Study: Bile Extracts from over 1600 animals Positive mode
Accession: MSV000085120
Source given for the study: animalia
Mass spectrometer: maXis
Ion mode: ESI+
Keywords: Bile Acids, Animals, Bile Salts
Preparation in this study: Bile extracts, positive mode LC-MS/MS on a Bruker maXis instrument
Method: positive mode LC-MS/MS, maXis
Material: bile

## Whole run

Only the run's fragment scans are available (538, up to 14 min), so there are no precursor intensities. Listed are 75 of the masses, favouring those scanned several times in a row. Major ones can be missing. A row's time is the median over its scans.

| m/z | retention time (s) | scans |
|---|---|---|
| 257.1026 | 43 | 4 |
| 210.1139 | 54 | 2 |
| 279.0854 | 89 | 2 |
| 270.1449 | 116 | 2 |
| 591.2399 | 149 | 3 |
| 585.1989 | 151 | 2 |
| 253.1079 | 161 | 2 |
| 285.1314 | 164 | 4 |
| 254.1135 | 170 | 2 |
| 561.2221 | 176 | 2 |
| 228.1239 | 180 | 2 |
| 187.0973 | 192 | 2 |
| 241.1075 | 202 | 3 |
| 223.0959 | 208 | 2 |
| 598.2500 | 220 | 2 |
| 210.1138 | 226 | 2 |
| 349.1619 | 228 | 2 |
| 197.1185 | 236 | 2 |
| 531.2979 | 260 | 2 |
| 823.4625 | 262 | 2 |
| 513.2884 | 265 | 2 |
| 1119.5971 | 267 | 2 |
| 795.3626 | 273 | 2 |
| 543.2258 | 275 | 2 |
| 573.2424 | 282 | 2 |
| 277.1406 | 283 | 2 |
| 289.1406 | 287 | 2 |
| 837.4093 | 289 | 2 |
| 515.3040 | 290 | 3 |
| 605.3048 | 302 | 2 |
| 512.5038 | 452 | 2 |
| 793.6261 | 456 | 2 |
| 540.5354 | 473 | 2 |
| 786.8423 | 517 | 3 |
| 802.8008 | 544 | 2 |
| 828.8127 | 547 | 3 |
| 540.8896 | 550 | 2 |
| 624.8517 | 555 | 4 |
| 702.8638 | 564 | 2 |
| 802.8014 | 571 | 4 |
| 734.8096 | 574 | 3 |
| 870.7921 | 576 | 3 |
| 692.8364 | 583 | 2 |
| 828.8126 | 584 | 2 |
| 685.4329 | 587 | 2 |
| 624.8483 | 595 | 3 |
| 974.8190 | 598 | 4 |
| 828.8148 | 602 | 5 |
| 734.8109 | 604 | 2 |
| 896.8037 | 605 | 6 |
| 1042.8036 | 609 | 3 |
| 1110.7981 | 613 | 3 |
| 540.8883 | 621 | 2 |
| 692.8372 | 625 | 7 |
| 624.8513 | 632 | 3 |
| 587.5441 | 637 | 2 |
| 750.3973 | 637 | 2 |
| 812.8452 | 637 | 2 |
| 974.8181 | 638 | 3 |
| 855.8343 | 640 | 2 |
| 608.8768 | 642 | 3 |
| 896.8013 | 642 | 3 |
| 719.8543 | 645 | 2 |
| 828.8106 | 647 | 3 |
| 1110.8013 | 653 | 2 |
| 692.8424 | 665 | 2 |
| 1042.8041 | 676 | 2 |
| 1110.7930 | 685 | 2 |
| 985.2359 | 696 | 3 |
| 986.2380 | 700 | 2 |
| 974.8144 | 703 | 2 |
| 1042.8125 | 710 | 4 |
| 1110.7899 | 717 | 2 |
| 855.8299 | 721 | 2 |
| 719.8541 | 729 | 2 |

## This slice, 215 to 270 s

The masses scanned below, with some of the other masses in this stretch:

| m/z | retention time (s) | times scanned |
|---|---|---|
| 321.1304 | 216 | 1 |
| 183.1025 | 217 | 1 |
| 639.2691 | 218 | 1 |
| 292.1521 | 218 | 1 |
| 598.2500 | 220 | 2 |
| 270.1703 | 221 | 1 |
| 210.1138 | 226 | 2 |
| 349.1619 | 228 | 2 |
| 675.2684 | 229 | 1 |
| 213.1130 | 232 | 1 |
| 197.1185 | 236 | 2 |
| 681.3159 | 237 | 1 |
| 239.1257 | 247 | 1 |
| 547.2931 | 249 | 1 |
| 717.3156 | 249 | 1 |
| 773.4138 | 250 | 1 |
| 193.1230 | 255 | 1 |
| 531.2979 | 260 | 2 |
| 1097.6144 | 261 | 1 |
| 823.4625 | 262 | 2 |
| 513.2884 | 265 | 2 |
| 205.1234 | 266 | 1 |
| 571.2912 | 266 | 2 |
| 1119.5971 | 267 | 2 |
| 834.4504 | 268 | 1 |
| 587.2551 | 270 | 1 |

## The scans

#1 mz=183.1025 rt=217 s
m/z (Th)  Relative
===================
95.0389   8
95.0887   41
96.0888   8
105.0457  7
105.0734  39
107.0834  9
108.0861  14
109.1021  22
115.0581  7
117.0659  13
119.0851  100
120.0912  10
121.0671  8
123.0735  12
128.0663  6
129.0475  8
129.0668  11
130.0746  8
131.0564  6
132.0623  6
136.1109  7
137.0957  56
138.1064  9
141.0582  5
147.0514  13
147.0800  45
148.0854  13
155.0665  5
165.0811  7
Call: Likely formula C10H14O3 ([M+H]+, ion C10H15O3+).
Annotated peaks:
109.1021 C8H13+ (loss of C2H2O3)
119.0851 C9H11+ (loss of CH2O2 + H2O)
137.0957 C9H13O+ (loss of CH2O2)
147.0800 C10H11O+ (loss of 2 H2O)

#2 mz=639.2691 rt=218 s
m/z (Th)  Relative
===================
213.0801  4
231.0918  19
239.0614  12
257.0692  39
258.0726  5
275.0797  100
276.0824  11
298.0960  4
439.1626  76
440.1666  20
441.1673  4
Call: Best ion formula, uncertain: C29H48KN2O9S+. This ion alone may not settle the call.

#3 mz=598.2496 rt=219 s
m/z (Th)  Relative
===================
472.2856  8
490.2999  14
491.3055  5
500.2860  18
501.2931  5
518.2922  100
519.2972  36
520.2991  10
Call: [M+H]+ of C26H45NO10S2; a weak lead is 3-Sulfocholyltaurine, CC(CCC(=O)NCCS(=O)(=O)O)C1CCC2C3C(O)CC4CC(OS(=O)(=O)O)CCC4(C)C3CC(O)C12C or something close to it. The selected precursor is its M+2 isotope peak.

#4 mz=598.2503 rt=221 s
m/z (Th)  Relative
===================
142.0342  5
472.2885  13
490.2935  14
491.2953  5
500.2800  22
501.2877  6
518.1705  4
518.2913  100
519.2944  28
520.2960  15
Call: Likely formula C26H45NO10S2 ([M+H]+, ion C26H46NO10S2+). The selected precursor is its M+2 isotope peak.

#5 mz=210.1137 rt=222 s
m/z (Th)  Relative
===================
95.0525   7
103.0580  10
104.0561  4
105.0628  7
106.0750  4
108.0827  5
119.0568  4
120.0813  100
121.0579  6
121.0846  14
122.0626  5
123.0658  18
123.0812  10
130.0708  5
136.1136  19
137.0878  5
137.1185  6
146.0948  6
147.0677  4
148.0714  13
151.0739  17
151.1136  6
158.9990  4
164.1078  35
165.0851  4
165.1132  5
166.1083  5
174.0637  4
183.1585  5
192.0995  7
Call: Likely formula C11H15NO3 ([M+H]+, ion C11H16NO3+).
Annotated peaks:
120.0813 C8H10N+ (loss of C3H6O3)
123.0812 C8H11O+ (loss of C3H5NO2)
146.0948 C10H12N+ (loss of CH2O2 + H2O)
151.0739 C9H11O2+ (loss of C2H5NO)
164.1078 C10H14NO+ (loss of CH2O2)

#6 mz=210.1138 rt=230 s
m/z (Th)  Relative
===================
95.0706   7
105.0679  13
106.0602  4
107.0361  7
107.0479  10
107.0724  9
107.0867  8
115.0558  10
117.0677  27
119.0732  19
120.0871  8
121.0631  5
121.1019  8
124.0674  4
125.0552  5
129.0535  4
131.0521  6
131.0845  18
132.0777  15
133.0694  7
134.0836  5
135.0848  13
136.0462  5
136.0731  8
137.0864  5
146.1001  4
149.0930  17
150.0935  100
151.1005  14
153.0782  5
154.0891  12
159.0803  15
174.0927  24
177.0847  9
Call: Best ion formula, uncertain: C11H16NO3+. This scan alone may not settle the call. Some main peaks are unassigned, so the spectrum may be mixed.

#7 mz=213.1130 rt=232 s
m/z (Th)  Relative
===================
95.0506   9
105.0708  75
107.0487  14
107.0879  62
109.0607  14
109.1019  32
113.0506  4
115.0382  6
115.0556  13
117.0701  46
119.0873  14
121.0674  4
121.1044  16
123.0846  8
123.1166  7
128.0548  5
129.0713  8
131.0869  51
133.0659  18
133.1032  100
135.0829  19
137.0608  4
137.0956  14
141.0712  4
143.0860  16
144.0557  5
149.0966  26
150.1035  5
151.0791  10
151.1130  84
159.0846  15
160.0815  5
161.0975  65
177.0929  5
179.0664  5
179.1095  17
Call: Best ion formula, uncertain: C11H17O4+.
Annotated peaks:
105.0708 C8H9+ (loss of C3H8O4)
107.0487 C7H7O+ (loss of C4H10O3)
109.1019 C8H13+ (loss of C3H4O4)
115.0382 C5H7O3+ (loss of C6H10O)
115.0556 C9H7+
117.0701 C9H9+
123.1166 C9H15+ (loss of C2H2O4)
131.0869 C10H11+
133.0659 C9H9O+
137.0608 C8H9O2+ (loss of C3H8O2)
137.0956 C9H13O+ (loss of C2H4O3)
141.0712 C11H9+
149.0966 C10H13O+ (loss of CH2O2 + H2O)
151.1130 C10H15O+ (loss of CH2O3)

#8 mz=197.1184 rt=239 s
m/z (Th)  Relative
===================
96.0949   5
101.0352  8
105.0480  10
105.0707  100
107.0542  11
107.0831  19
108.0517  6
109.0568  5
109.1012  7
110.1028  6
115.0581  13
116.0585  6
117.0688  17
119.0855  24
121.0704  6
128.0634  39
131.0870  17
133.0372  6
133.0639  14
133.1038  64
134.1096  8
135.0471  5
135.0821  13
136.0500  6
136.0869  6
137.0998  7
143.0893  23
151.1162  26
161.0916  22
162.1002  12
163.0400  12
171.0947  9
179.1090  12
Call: Likely formula C11H16O3 ([M+H]+, ion C11H17O3+).

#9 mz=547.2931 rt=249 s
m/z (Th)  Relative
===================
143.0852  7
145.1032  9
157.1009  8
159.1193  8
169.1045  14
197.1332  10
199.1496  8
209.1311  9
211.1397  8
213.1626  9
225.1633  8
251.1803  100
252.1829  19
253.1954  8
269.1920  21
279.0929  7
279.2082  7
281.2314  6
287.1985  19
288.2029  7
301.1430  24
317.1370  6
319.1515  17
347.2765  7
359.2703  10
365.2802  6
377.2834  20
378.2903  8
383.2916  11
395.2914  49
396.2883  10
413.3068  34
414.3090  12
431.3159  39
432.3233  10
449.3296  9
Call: The ion is C27H47O9S+.
Annotated peaks:
143.0852 C11H11+
145.1032 C8H17S+
157.1009 C12H13+
159.1193 C9H19S+
169.1045 C10H17S+
197.1332 C15H17+
209.1311 C16H17+
213.1626 C16H21+
225.1633 C17H21+
253.1954 C19H25+
279.2082 C21H27+
281.2314 C18H33S+
287.1985 C19H27O2+
365.2802 C26H37O+
377.2834 C24H41OS+ (loss of C3H6O8)
383.2916 C26H39O2+
413.3068 C24H45O3S+ (loss of C3H2O6)
431.3159 C24H47O4S+ (loss of C3O5)
449.3296 C27H45O5+ (loss of H2O4S)

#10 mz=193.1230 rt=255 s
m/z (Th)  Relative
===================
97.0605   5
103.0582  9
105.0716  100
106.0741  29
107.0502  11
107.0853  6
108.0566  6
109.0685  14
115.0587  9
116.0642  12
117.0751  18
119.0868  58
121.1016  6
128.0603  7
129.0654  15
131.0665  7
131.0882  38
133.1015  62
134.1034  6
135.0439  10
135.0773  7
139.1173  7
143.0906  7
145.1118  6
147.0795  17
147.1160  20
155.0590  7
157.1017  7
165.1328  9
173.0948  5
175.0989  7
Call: Neutral losses: C2H4O2 to 133.1015. By mass alone: 133.1015 C10H13+, 121.1016 C9H13+. Formula: undetermined. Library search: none.

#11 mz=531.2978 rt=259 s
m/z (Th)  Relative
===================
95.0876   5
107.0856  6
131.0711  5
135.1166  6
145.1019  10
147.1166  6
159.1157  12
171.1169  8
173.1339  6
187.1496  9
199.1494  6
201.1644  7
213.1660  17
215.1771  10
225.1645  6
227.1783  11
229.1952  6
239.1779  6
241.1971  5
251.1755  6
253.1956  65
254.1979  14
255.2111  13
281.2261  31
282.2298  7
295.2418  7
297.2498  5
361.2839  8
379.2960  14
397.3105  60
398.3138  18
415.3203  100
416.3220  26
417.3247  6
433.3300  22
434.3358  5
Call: Level 3: related to the [M+H-H2O]+ ion of a known compound, CC(CCCC(C)(O)COS(=O)(=O)O)C1CCC2C3C(O)CC4CC(O)CCC4(C)C3CC(O)C12C, with +O (+15.9949 Da). That gives C27H47O8S+. Probably an extra oxygen (hydroxylated or oxidized form); the site is not known. The scaffold is a hypothesis.
Annotated peaks:
107.0856 C8H11+
135.1166 C10H15+
145.1019 C11H13+
147.1166 C11H15+
159.1157 C12H15+
171.1169 C13H15+
201.1644 C15H21+
213.1660 C13H25S+
215.1771 C16H23+
225.1645 C17H21+
227.1783 C17H23+
239.1779 C18H23+
241.1971 C15H29S+
255.2111 C19H27+
281.2261 C21H29+
397.3105 C24H45O2S+ (loss of C3H2O6)
415.3203 C24H47O3S+ (loss of C3O5)
433.3300 C27H45O4+ (loss of H2O4S)

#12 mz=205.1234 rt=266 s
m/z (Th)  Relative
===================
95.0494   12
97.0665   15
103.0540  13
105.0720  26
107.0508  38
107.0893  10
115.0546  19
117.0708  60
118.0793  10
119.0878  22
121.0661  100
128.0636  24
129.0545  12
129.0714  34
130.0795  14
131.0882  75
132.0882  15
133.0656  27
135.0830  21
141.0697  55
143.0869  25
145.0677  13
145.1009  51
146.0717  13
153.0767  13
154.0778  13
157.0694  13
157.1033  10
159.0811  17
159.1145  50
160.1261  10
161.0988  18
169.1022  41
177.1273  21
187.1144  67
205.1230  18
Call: Neutral losses: H2O to 187.1144, 2 H2O to 169.1022, C2H6O to 159.0811. By mass alone: 145.1009 C11H13+, 115.0546 C9H7+. Formula: undetermined. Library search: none.

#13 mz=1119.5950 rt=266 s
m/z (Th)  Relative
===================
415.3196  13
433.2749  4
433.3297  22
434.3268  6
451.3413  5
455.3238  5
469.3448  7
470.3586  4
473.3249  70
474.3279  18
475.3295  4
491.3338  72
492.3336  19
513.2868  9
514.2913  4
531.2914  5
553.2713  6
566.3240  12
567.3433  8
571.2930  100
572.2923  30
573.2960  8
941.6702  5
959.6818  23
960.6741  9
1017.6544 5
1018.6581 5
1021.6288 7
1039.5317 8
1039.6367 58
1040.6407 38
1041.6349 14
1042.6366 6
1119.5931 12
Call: Best ion formula, uncertain: C54H96NaO18S2+.
Annotated peaks:
1021.6288 C54H94NaO14S+ (loss of H2O4S)
1039.6367 C54H96NaO15S+ (loss of SO3)
1041.6349 C53H94NaO18+ (loss of CH2S2)
1119.5931 precursor

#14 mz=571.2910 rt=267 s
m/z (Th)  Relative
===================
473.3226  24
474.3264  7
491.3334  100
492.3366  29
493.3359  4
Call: Likely formula C27H48O9S ([M+Na]+, ion C27H48NaO9S+).
Annotated peaks:
473.3226 C27H46NaO5+ (loss of H2O4S)
491.3334 C27H48NaO6+ (loss of SO3)

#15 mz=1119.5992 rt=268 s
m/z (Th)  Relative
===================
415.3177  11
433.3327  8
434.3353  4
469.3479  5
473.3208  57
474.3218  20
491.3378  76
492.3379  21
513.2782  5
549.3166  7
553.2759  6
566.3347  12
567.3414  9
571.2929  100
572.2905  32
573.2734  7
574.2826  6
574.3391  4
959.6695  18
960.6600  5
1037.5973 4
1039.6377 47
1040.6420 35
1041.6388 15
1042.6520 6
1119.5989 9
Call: Elutes with scan 14, and the two masses fit one molecule, C27H48O9S, as [M+Na]+ there and [2M+Na]+ here. The ion is then C54H96NaO18S2+.
Annotated peaks:
1039.6377 C54H96NaO15S+ (loss of SO3)
1041.6388 C53H94NaO18+ (loss of CH2S2)
1119.5989 precursor

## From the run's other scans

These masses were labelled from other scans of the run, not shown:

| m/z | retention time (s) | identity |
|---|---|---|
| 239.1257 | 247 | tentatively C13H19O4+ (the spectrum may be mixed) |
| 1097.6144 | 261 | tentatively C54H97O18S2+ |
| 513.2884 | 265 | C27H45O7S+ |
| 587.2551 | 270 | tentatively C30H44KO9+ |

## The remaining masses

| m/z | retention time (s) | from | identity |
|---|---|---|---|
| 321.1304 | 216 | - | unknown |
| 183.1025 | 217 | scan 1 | probably C10H14O3 [M+H]+ |
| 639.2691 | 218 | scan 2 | tentatively C29H48KN2O9S+ |
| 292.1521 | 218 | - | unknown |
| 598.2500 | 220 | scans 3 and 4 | perhaps an isotope peak of C26H46NO10S2+ |
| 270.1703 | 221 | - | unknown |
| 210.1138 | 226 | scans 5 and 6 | probably C11H15NO3 [M+H]+ |
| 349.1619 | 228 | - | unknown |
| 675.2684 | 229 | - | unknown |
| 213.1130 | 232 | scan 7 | tentatively C11H17O4+ |
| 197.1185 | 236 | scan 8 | probably C11H16O3 [M+H]+ |
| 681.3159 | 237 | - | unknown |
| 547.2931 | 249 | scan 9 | C27H47O9S+ |
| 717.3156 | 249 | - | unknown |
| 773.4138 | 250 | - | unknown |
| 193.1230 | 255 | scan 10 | unknown |
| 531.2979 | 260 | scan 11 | C27H47O8S+ |
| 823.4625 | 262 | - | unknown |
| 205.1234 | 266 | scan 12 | unknown |
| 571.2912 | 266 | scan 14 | probably C27H48O9S [M+Na]+ |
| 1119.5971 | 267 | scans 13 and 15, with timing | probably [2M+Na]+ of the molecule that gives 571.2912 (C27H48O9S) |
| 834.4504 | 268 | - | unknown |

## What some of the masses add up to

- At 266 s, 2 masses probably come from one molecule, C27H48O9S: 571.2912 [M+Na]+ and 1119.5971 [2M+Na]+.